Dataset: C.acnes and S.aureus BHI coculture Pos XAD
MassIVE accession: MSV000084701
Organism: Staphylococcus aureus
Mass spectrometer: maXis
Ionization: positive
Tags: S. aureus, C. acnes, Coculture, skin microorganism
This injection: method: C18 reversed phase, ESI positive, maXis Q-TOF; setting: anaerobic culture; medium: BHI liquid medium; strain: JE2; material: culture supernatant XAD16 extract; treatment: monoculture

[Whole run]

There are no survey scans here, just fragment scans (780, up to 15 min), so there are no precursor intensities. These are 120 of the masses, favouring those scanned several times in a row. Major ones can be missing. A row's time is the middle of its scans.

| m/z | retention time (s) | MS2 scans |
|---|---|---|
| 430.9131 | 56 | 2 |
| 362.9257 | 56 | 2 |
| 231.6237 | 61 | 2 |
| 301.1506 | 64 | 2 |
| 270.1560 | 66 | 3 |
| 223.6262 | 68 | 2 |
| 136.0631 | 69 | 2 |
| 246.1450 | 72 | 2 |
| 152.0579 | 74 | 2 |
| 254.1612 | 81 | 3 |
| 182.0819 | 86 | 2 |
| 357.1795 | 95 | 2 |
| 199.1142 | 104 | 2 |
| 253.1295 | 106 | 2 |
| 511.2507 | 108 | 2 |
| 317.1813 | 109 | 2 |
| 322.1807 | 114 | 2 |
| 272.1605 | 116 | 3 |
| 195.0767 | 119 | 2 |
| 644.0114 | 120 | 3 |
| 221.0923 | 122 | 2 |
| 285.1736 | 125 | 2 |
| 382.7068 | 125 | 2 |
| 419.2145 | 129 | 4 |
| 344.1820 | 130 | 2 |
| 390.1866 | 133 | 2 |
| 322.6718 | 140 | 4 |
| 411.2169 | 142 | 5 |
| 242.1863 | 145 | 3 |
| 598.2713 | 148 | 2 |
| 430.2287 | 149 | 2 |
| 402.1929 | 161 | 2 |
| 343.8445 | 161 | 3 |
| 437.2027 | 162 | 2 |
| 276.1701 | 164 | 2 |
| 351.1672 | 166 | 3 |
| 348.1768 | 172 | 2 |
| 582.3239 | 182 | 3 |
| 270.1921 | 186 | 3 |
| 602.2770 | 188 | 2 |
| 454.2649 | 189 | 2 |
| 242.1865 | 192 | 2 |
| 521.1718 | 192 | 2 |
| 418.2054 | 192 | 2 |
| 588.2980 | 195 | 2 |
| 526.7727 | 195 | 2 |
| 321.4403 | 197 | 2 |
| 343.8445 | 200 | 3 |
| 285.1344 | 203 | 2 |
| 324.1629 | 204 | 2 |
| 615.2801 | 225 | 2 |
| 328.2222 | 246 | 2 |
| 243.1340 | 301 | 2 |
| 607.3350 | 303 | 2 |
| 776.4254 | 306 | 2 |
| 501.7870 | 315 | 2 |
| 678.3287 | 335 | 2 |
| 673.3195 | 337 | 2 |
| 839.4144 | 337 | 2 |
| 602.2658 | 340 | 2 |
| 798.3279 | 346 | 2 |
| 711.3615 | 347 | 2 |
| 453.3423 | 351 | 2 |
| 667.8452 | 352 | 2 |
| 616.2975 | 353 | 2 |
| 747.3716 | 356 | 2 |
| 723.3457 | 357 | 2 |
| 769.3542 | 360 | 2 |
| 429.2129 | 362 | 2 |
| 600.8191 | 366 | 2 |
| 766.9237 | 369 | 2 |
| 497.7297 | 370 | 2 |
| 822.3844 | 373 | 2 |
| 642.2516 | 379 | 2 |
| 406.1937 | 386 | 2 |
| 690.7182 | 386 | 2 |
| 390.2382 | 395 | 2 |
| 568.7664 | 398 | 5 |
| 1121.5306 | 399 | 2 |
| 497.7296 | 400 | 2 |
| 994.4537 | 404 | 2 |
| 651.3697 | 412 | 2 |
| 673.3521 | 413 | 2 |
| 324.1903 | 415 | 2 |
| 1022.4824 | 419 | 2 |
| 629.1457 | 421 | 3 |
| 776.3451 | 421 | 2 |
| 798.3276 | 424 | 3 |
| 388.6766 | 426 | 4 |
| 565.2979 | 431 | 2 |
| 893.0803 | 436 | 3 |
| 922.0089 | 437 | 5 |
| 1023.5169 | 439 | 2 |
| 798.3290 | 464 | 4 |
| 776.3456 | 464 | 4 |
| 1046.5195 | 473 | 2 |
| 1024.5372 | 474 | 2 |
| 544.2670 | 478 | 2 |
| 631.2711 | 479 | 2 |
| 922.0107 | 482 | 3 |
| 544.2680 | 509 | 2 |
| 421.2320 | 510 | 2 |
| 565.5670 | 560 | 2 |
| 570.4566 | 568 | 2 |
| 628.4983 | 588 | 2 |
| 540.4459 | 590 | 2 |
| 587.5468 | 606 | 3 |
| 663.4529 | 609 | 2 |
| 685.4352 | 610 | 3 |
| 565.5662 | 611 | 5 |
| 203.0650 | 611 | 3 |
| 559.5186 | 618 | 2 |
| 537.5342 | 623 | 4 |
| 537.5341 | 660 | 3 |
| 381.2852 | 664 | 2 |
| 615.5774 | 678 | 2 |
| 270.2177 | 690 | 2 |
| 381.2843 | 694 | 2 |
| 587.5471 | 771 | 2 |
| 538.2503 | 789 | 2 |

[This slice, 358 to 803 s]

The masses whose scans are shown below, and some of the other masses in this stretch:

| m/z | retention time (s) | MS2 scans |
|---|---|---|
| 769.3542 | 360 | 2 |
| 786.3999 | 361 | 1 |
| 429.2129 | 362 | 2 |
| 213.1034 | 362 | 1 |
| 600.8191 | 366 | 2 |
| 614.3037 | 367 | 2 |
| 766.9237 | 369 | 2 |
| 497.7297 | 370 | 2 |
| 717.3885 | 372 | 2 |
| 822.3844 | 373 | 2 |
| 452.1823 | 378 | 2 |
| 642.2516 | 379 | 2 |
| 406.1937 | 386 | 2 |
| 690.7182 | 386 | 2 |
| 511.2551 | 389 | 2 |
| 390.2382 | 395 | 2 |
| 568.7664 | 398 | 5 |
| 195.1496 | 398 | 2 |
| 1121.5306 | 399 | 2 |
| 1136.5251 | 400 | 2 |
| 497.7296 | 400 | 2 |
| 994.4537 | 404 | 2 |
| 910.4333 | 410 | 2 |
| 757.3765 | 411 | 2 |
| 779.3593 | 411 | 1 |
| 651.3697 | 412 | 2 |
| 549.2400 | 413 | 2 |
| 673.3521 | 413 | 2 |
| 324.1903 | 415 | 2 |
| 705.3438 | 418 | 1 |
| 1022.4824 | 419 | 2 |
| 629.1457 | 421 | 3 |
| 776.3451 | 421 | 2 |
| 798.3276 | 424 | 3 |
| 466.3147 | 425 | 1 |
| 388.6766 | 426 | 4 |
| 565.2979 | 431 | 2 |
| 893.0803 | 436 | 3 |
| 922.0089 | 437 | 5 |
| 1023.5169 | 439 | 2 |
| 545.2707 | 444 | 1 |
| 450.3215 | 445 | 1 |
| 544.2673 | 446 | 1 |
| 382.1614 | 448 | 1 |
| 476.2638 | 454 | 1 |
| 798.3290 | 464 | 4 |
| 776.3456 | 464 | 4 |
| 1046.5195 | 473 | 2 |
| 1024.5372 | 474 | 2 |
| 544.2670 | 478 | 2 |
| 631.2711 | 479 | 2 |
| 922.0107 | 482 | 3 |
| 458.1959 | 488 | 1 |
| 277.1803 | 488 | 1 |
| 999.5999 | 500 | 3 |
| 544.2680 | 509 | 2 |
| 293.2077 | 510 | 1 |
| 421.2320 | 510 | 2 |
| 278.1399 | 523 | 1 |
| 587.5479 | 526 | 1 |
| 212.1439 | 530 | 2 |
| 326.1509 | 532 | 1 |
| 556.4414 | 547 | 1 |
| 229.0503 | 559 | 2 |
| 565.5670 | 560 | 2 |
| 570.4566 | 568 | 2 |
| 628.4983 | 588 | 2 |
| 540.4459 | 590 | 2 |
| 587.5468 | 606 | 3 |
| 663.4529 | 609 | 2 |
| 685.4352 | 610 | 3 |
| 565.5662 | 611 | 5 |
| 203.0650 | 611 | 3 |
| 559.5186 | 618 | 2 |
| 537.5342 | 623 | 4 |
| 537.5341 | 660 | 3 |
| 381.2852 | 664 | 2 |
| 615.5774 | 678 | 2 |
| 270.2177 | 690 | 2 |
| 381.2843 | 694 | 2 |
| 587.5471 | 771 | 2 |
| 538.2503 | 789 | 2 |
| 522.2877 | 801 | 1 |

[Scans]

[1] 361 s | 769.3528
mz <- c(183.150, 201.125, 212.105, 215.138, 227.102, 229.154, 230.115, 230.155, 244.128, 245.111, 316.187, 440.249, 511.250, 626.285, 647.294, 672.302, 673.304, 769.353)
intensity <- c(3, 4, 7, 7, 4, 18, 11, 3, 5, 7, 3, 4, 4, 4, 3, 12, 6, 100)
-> Best ion formula, uncertain: C39H50N6NaO9+. Another ion of the same compound would help confirm this.
Annotated peaks: 183.150 = C10H19N2O+ | 201.125 = C12H18NaO+ | 212.105 = C12H15NNaO+ | 769.353 = C39H50N6NaO9+ (precursor)

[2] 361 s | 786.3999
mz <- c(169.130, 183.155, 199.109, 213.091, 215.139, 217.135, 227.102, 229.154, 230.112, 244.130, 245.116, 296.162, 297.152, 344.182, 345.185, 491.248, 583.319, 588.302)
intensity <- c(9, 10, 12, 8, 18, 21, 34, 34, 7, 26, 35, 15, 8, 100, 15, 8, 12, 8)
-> C38H56N7O11+; most likely C38H55N7O11 as [M+H]+. No structure assigned. A better scan would help confirm this.
Annotated peaks: 199.109 = C9H15N2O3+ | 213.091 = C14H13O2+ | 215.139 = C10H19N2O3+ | 217.135 = C13H17N2O+ | 229.154 = C11H21N2O3+ | 297.152 = C8H21N6O6+

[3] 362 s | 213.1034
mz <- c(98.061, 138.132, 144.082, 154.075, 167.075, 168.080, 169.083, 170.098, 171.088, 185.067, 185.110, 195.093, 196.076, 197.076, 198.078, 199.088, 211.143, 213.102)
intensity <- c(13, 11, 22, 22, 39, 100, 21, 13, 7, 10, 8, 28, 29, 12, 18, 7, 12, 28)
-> Best ion formula, uncertain: C13H13N2O+. This spectrum alone may not be enough to confirm it.
Annotated peaks: 144.082 = C10H10N+ (C3H3NO lost) | 168.080 = C12H10N+ (CH3NO lost) | 195.093 = C13H11N2+ (H2O lost) | 196.076 = C13H10NO+ (NH3 lost) | 198.078 = C12H10N2O+• | 213.102 = C13H13N2O+ (precursor)

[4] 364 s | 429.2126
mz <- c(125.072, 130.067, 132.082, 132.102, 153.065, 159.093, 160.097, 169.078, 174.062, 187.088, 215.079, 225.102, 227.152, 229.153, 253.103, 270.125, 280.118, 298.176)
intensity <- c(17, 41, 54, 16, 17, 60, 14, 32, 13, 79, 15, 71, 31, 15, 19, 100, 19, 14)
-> C22H29N4O5+; most likely C22H28N4O5 as [M+H]+. No structure assigned.
Structure candidates for C22H28N4O5 [M+H]+, most likely first: CC(C)CC(NC(=O)C(Cc1c[nH]c2ccccc12)NC(=O)C1CCC(=O)N1)C(=O)O (in silico), p=0.08 | CCC(C)C(NC(=O)C(Cc1c[nH]c2ccccc12)NC(=O)C1CCC(=O)N1)C(=O)O (in silico), p=0.04 | something else, p=0.88
Annotated peaks: 125.072 = C6H9N2O+ | 132.082 = C9H10N+ | 132.102 = C6H14NO2+ | 187.088 = C11H11N2O+ | 225.102 = C14H13N2O+ | 253.103 = C20H13+ | 270.125 = C15H16N3O2+ | 280.118 = C14H18NO5+ | 298.176 = C14H24N3O4+

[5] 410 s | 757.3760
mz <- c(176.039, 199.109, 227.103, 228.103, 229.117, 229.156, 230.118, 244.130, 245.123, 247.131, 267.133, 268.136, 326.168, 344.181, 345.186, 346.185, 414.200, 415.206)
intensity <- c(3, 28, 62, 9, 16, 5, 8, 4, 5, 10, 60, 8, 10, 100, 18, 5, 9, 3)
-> Best ion formula, uncertain: C37H53N6O11+.
Annotated peaks: 199.109 = C9H15N2O3+ | 227.103 = C10H15N2O4+ | 229.156 = C11H21N2O3+ | 244.130 = C10H18N3O4+ | 245.123 = C9H17N4O4+ | 247.131 = C11H15N6O+ | 326.168 = C10H24N5O7+

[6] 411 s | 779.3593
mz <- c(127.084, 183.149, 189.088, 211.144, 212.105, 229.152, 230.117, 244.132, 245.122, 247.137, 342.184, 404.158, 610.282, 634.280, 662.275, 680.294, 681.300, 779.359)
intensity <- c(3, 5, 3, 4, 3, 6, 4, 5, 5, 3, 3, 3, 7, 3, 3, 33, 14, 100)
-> Best ion formula, uncertain: C37H52N6NaO11+. Another ion of the same compound would help confirm this.
Annotated peaks: 127.084 = C4H12N2NaO+ | 183.149 = C10H19N2O+ | 211.144 = C11H19N2O2+ | 229.152 = C9H22N2NaO3+ | 247.137 = C7H20N4NaO4+ | 634.280 = C34H40N3O9+ | 662.275 = C35H40N3O10+ | 779.359 = C37H52N6NaO11+ (precursor)

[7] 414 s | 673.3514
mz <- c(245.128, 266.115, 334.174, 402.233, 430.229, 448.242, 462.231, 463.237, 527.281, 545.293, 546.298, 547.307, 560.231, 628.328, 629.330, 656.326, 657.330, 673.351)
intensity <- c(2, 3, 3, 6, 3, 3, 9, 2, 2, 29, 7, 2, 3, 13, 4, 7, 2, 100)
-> C31H50N6NaO9+; most likely C31H50N6O9 as [M+Na]+. No structure assigned.
Annotated peaks: 245.128 = C14H17N2O2+ | 402.233 = C15H33N5NaO6+ | 560.231 = C24H35N5NaO9+ | 656.326 = C31H47N5NaO9+ (NH3 lost) | 673.351 = C31H50N6NaO9+ (precursor)

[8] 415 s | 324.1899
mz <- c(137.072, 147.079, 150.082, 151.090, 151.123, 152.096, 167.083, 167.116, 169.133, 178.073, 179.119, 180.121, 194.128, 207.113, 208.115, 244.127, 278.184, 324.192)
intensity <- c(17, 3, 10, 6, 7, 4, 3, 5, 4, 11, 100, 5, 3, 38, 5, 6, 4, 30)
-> Composition C16H26N3O4+; not identified further. A better scan would help confirm this.

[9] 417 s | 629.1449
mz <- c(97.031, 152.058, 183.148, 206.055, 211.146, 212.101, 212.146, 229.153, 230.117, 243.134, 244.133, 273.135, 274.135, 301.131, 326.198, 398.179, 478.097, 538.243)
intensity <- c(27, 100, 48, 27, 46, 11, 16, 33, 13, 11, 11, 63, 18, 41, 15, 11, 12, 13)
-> Best ion formula, uncertain: C20H26N10O12P+. A better scan would help confirm this.
Structure candidates for C20H25N10O12P [M+H]+, most likely first: Nc1nc2c(ncn2C2OC(COP(=O)(O)OC3C(CO)OC(n4cnc5c(=O)[nH]c(N)nc54)C3O)C(O)C2O)c(=O)[nH]1, p=0.24 | Nc1nc2c(ncn2C2OC(COP(=O)(O)OC3C(O)C(CO)OC3n3cnc4c(=O)[nH]c(N)nc43)C(O)C2O)c(=O)[nH]1, p=0.07 | Nc1nc2c(ncn2C2OC(COP(=O)(O)OCC3OC(n4cnc5c(=O)[nH]c(N)nc54)C(O)C3O)C(O)C2O)c(=O)[nH]1, p=0.04 | something else, p=0.65

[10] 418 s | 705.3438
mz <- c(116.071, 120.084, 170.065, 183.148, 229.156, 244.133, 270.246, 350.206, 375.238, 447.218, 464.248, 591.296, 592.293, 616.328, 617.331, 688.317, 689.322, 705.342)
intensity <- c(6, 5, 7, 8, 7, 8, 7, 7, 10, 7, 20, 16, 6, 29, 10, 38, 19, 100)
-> Precursor loses NH3 to 688.317. By mass alone: 116.071 C5H10NO2+. Ranked ion formulas (unconfirmed): C36H53N2O10S+, score 0.16.

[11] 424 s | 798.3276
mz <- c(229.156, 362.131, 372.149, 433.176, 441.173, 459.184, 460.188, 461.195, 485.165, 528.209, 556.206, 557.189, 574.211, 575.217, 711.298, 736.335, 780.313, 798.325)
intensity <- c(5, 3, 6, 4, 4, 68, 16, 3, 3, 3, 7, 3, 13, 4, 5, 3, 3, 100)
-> C35H49N7NaO13+; most likely C35H49N7O13 as [M+Na]+. No structure assigned. Another ion of the same compound would help confirm this.

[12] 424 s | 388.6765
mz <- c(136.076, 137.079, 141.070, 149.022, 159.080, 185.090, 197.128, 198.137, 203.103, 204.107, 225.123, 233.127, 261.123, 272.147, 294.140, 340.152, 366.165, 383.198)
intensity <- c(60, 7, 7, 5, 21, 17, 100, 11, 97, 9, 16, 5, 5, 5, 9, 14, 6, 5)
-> By mass alone: 141.070 C11H9+, 136.076 C8H10NO+. Commonly read as 136.076 (tyrosine immonium), though other structures fit.

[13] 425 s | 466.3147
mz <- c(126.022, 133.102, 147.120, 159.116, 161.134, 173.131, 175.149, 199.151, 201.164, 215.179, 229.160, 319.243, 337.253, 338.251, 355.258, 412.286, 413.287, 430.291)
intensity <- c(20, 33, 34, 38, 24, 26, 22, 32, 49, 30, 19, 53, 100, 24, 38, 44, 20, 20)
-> [M+H]+ of C26H43NO6; a weak lead is glycocholic acid, CC(CCC(=O)NCC(=O)O)C1CCC2C3C(O)CC4CC(O)CCC4(C)C3CC(O)C12C or something close to it.

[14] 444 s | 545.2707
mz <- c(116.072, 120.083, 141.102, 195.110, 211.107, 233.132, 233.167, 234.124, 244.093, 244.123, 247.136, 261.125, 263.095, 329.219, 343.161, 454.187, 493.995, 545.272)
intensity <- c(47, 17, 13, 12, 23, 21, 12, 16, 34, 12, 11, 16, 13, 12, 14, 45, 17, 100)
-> By mass alone: 116.072 C5H10NO2+.

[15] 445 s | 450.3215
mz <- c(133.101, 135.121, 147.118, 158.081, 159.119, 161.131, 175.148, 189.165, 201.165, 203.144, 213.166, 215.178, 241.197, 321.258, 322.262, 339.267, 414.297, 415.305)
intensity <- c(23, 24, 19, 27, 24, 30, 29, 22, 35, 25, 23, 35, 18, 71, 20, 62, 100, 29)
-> Composition C26H44NO5+; not identified further.

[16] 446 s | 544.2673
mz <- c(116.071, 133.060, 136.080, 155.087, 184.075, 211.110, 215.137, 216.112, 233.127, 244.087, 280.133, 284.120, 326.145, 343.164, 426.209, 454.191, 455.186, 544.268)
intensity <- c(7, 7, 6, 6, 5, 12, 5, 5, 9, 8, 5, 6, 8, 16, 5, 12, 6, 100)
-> By mass alone: 155.087 C12H11+, 116.071 C5H10NO2+.

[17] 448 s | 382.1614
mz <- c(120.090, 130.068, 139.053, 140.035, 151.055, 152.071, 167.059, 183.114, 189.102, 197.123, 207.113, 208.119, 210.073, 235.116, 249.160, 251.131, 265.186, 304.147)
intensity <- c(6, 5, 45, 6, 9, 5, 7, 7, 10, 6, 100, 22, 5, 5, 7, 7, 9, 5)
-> By mass alone: 140.035 C6H6NO3+. Ranked ion formulas (unconfirmed): C18H28N3O2S2+, score 0.12.

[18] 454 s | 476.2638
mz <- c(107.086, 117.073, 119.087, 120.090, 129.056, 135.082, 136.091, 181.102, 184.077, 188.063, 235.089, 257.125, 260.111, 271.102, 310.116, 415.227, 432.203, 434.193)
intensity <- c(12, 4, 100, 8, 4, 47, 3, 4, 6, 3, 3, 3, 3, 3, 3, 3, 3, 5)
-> Best ion formula, uncertain: C26H38NO7+. A better scan would help confirm this. Much of the strong signal is not assigned to this ion.

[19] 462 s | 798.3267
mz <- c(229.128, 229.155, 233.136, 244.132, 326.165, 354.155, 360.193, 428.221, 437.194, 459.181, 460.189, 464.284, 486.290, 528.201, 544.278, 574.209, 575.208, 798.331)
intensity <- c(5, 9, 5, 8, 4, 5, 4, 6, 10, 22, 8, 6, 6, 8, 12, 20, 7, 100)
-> C35H49N7NaO13+; most likely C35H49N7O13 as [M+Na]+. No structure assigned. Class: Polypeptides. Another ion of the same compound would help confirm this.
Annotated peaks: 229.128 = C7H18N4NaO3+ | 229.155 = C11H21N2O3+ | 798.331 = C35H49N7NaO13+ (precursor)

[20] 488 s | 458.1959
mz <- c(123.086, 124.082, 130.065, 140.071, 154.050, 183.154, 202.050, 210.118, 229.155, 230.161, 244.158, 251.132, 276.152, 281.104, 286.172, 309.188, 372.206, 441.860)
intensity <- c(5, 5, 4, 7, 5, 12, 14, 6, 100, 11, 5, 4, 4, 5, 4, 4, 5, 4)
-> Best ion formula, uncertain: C20H32N3O7S+.
Annotated peaks: 140.071 = C7H10NO2+ | 154.050 = C7H8NO3+ | 229.155 = C11H21N2O3+ | 276.152 = C15H22N3S+ | 281.104 = C14H17O6+

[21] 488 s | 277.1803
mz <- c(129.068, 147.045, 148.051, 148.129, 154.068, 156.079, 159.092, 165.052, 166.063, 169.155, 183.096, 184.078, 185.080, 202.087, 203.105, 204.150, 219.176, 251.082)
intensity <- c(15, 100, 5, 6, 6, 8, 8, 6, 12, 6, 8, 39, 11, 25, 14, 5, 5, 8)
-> Best ion formula, uncertain: C17H25O3+.
Structure candidates for C17H24O3 [M+H]+, most likely first: octyl (E)-3-(4-hydroxyphenyl)prop-2-enoate, CCCCCCCCOC(=O)C=Cc1ccc(O)cc1, p=0.11 | 2-ethylhexyl 3-(4-hydroxyphenyl)prop-2-enoate, CCCCC(CC)COC(=O)C=Cc1ccc(O)cc1, p=0.04 | something else, p=0.85
Annotated peaks: 147.045 = C9H7O2+ | 166.063 = C9H10O3+•

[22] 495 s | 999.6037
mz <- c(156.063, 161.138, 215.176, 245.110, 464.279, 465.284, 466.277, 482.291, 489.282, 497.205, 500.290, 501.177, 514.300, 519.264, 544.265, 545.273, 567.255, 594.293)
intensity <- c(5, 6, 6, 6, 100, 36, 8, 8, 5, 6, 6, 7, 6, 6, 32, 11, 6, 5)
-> Best ion formula, uncertain: C52H91N2O12S2+.
Annotated peaks: 215.176 = C11H23N2O2+ | 245.110 = C14H17N2S+ | 464.279 = C29H38NO4+

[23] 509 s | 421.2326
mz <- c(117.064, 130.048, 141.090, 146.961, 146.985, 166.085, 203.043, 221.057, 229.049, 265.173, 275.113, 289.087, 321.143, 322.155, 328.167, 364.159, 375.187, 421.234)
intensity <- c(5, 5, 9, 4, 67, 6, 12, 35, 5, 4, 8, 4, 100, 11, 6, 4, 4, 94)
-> C18H39NaO7P+; most likely C18H39O7P as [M+Na]+. No structure assigned.
Structure candidates for C18H39O7P [M+Na]+, most likely first: Tri(butoxyethyl)phosphate, CCCCOCCOP(=O)(OCCOCCCC)OCCOCCCC, p=0.17 | something else, p=0.83
Annotated peaks: 141.090 = C6H14NaO2+ | 146.985 = C4H4O4P+ | 321.143 = C12H27NaO6P+ | 421.234 = C18H39NaO7P+ (precursor)

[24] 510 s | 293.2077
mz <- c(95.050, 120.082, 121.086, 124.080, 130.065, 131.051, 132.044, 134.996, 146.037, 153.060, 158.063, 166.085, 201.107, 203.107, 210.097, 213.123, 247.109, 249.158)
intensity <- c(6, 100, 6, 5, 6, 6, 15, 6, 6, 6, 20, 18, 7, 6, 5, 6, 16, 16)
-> By mass alone: 120.082 C8H10N+. Commonly read as 120.082 (phenylalanine immonium), though other structures fit.

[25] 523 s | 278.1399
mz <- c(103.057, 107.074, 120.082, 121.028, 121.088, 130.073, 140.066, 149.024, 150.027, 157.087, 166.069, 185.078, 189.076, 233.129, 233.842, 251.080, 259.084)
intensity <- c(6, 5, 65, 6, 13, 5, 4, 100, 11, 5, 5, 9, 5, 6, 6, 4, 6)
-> Best ion formula, uncertain: C15H20NO4+. A better scan would help confirm this.
Annotated peaks: 120.082 = C8H10N+ | 121.028 = C7H5O2+ | 149.024 = C8H5O3+

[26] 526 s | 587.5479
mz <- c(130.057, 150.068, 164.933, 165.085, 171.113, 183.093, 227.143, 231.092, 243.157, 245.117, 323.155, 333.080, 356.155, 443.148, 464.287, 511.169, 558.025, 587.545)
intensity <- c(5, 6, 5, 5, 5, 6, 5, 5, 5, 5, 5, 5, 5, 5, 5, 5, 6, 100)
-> Best ion formula, uncertain: C36H72N2NaO2+. Another ion of the same compound would help confirm this.

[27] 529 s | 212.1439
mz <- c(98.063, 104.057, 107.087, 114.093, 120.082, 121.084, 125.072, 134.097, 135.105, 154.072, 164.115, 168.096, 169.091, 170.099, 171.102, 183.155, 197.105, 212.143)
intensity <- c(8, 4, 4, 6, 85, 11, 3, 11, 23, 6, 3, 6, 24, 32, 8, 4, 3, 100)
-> Tentatively N-phenyl-4-propan-2-ylaniline, CC(C)c1ccc(Nc2ccccc2)cc1 (C15H17N, [M+H]+). A better scan would help confirm this.
Structure candidates for C15H17N [M+H]+, most likely first: N-phenyl-4-propan-2-ylaniline, CC(C)c1ccc(Nc2ccccc2)cc1, p=0.51 | something else, p=0.49
Annotated peaks: 120.082 = C8H10N+ (C7H8 lost) | 134.097 = C9H12N+ (C6H6 lost) | 135.105 = C9H13N+• | 212.143 = C15H18N+ (precursor)

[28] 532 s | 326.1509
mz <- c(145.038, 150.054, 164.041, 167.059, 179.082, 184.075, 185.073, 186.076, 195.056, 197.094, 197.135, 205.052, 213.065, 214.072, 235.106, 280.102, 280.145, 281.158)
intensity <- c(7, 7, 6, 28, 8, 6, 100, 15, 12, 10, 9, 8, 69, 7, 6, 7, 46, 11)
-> Best ion formula, uncertain: C18H20N3O3+. A better scan would help confirm this.

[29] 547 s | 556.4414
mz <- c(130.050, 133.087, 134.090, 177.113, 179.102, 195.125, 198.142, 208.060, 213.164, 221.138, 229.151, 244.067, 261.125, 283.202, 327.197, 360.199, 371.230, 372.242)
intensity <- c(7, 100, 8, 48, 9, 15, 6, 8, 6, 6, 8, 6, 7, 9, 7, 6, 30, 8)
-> [M+NH4]+ of C28H58O9; a weak lead is Octaethylene glycol monododecyl ether, CCCCCCCCCCCCOCCOCCOCCOCCOCCOCCOCCOCCO or something close to it. Class: Organooxygen compounds.
Annotated peaks: 133.087 = C6H13O3+ | 177.113 = C8H17O4+ | 195.125 = C11H17NO2+• | 213.164 = C16H21+ | 221.138 = C10H21O5+ | 371.230 = C16H35O9+

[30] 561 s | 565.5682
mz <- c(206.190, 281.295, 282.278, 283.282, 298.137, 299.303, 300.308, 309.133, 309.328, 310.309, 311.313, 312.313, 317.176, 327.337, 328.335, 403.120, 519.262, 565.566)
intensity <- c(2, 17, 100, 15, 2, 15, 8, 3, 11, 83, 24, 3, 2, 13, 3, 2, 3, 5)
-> Likely N-[2-(hexadecanoylamino)ethyl]octadecanamide, CCCCCCCCCCCCCCCCCC(=O)NCCNC(=O)CCCCCCCCCCCCCCC or a close isomer (C36H72N2O2, [M+H]+).
Annotated peaks: 281.295 = C18H37N2+ | 282.278 = C18H36NO+ | 309.328 = C20H41N2+ | 310.309 = C20H40NO+ | 327.337 = C20H43N2O+ | 565.566 = C36H73N2O2+ (precursor)

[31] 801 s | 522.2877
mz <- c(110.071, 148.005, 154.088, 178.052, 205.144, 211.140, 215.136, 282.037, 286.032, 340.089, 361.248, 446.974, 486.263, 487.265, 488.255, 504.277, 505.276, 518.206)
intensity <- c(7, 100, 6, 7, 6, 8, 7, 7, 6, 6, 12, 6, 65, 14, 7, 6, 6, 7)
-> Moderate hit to Taurochenodeoxycholic acid, CC(CCC(=O)NCCS(=O)(=O)O)C1CCC2C3C(O)CC4CC(O)CCC4(C)C3CCC12C; C26H45NO6S as [M+Na]+. The formula is firmer than the structure. Ambiguous: Taurodeoxycholic acid (CC(CCC(=O)NCCS(=O)(=O)O)C1CCC2C3CCC4CC(O)CCC4(C)C3CC(O)C12C) fits too.
Annotated peaks: 148.005 = C2H7NNaO3S+ | 504.277 = C26H43NNaO5S+ (H2O lost)

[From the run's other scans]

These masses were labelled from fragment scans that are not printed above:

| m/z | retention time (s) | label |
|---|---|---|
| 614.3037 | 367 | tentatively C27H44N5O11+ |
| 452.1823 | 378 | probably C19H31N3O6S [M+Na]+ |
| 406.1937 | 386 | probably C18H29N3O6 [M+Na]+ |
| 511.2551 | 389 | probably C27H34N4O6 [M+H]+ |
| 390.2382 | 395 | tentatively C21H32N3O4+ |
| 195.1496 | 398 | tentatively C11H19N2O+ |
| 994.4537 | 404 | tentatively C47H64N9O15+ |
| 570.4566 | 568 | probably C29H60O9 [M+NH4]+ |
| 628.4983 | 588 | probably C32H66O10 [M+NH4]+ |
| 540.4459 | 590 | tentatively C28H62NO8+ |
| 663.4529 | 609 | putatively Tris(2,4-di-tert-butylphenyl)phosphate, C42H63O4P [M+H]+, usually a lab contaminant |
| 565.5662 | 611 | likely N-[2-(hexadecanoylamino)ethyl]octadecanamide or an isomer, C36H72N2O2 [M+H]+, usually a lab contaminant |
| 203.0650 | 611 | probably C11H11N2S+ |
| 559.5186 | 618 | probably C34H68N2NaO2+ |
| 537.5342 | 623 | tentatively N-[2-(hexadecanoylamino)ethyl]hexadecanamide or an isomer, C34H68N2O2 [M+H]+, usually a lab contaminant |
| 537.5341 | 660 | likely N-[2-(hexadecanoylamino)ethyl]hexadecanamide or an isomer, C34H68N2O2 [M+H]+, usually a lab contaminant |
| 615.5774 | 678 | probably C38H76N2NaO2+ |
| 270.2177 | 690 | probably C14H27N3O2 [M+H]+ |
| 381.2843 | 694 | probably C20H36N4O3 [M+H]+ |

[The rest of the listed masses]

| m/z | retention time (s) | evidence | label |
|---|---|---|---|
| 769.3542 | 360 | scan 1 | tentatively C39H50N6NaO9+ |
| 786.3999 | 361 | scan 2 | probably C38H55N7O11 [M+H]+ |
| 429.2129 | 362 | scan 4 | probably C22H28N4O5 [M+H]+ |
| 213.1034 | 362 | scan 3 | tentatively C13H13N2O+ |
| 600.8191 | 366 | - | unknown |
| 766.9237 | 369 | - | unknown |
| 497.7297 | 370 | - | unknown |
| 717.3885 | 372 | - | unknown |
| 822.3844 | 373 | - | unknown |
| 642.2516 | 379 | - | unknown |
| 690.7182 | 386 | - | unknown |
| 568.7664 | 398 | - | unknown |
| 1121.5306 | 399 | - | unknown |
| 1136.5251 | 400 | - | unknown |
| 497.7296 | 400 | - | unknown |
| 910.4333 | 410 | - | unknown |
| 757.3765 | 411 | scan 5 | tentatively C37H53N6O11+ |
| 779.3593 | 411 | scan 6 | tentatively C37H52N6NaO11+ |
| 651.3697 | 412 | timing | probably [M+H]+ of the molecule that gives 673.3521 (C31H50N6O9) |
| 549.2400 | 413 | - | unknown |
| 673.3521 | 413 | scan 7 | probably C31H50N6O9 [M+Na]+ |
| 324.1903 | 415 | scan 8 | probably C16H26N3O4+ |
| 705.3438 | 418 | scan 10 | unknown |
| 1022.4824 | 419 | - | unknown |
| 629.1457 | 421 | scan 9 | tentatively C20H26N10O12P+ |
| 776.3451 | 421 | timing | probably [M+H]+ of the molecule that gives 798.3276 (C35H49N7O13) |
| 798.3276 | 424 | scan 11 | probably C35H49N7O13 [M+Na]+ |
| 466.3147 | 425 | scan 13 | tentatively glycocholic acid or an isomer, C26H43NO6 [M+H]+ |
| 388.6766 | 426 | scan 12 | unknown |
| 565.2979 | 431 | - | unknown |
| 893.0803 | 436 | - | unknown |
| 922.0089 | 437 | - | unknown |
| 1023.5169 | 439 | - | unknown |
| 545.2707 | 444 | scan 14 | unknown |
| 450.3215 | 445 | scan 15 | probably C26H44NO5+ |
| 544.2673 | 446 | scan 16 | unknown |
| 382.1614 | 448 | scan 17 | unknown |
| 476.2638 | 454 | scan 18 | tentatively C26H38NO7+ (the spectrum may be mixed) |
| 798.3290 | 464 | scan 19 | probably C35H49N7O13 [M+Na]+ |
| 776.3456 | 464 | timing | probably [M+H]+ of the molecule that gives 798.3290 (C35H49N7O13) |
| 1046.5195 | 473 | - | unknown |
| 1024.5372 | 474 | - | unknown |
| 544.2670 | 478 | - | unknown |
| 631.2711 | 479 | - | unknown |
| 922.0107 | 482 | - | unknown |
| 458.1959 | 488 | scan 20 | tentatively C20H32N3O7S+ |
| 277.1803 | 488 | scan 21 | tentatively C17H25O3+ |
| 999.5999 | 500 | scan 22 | tentatively C52H91N2O12S2+ |
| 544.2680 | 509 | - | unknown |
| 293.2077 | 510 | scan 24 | unknown |
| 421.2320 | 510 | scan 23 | probably C18H39O7P [M+Na]+ |
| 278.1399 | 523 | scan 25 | tentatively C15H20NO4+ |
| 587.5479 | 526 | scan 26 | tentatively C36H72N2NaO2+ |
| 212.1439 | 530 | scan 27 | tentatively N-phenyl-4-propan-2-ylaniline, C15H17N [M+H]+, usually a lab contaminant |
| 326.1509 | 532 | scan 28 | tentatively C18H20N3O3+ |
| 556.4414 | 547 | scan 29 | tentatively Octaethylene glycol monododecyl ether or an isomer, C28H58O9 [M+NH4]+, usually a lab contaminant |
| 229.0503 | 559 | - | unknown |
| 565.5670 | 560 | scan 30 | likely N-[2-(hexadecanoylamino)ethyl]octadecanamide or an isomer, C36H72N2O2 [M+H]+, usually a lab contaminant |
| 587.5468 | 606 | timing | probably [M+Na]+ of the molecule that gives 565.5662 (likely N-[2-(hexadecanoylamino)ethyl]octadecanamide or an isomer), usually a lab contaminant |
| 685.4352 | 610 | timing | probably [M+Na]+ of the molecule that gives 663.4529 (putatively Tris(2,4-di-tert-butylphenyl)phosphate), usually a lab contaminant |
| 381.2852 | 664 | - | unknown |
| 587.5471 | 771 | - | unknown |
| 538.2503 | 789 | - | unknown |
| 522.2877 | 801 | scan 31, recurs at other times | tentatively Taurochenodeoxycholic acid or an isomer, C26H45NO6S [M+Na]+ (perhaps background, or a peak's tail) |

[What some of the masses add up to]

- At 413 s, 2 masses probably come from one molecule, C31H50N6O9: 673.3521 [M+Na]+ and 651.3697 [M+H]+.
- At 424 s, 2 masses probably come from one molecule, C35H49N7O13: 798.3276 [M+Na]+ and 776.3451 [M+H]+.
- At 464 s, 2 masses probably come from one molecule, C35H49N7O13: 798.3290 [M+Na]+ and 776.3456 [M+H]+.
- At 609 s, 2 masses probably come from one molecule, putatively Tris(2,4-di-tert-butylphenyl)phosphate (C42H63O4P), usually a lab contaminant: 663.4529 [M+H]+ and 685.4352 [M+Na]+.
- At 611 s, 2 masses probably come from one molecule, likely N-[2-(hexadecanoylamino)ethyl]octadecanamide or an isomer (C36H72N2O2), usually a lab contaminant: 565.5662 [M+H]+ and 587.5468 [M+Na]+.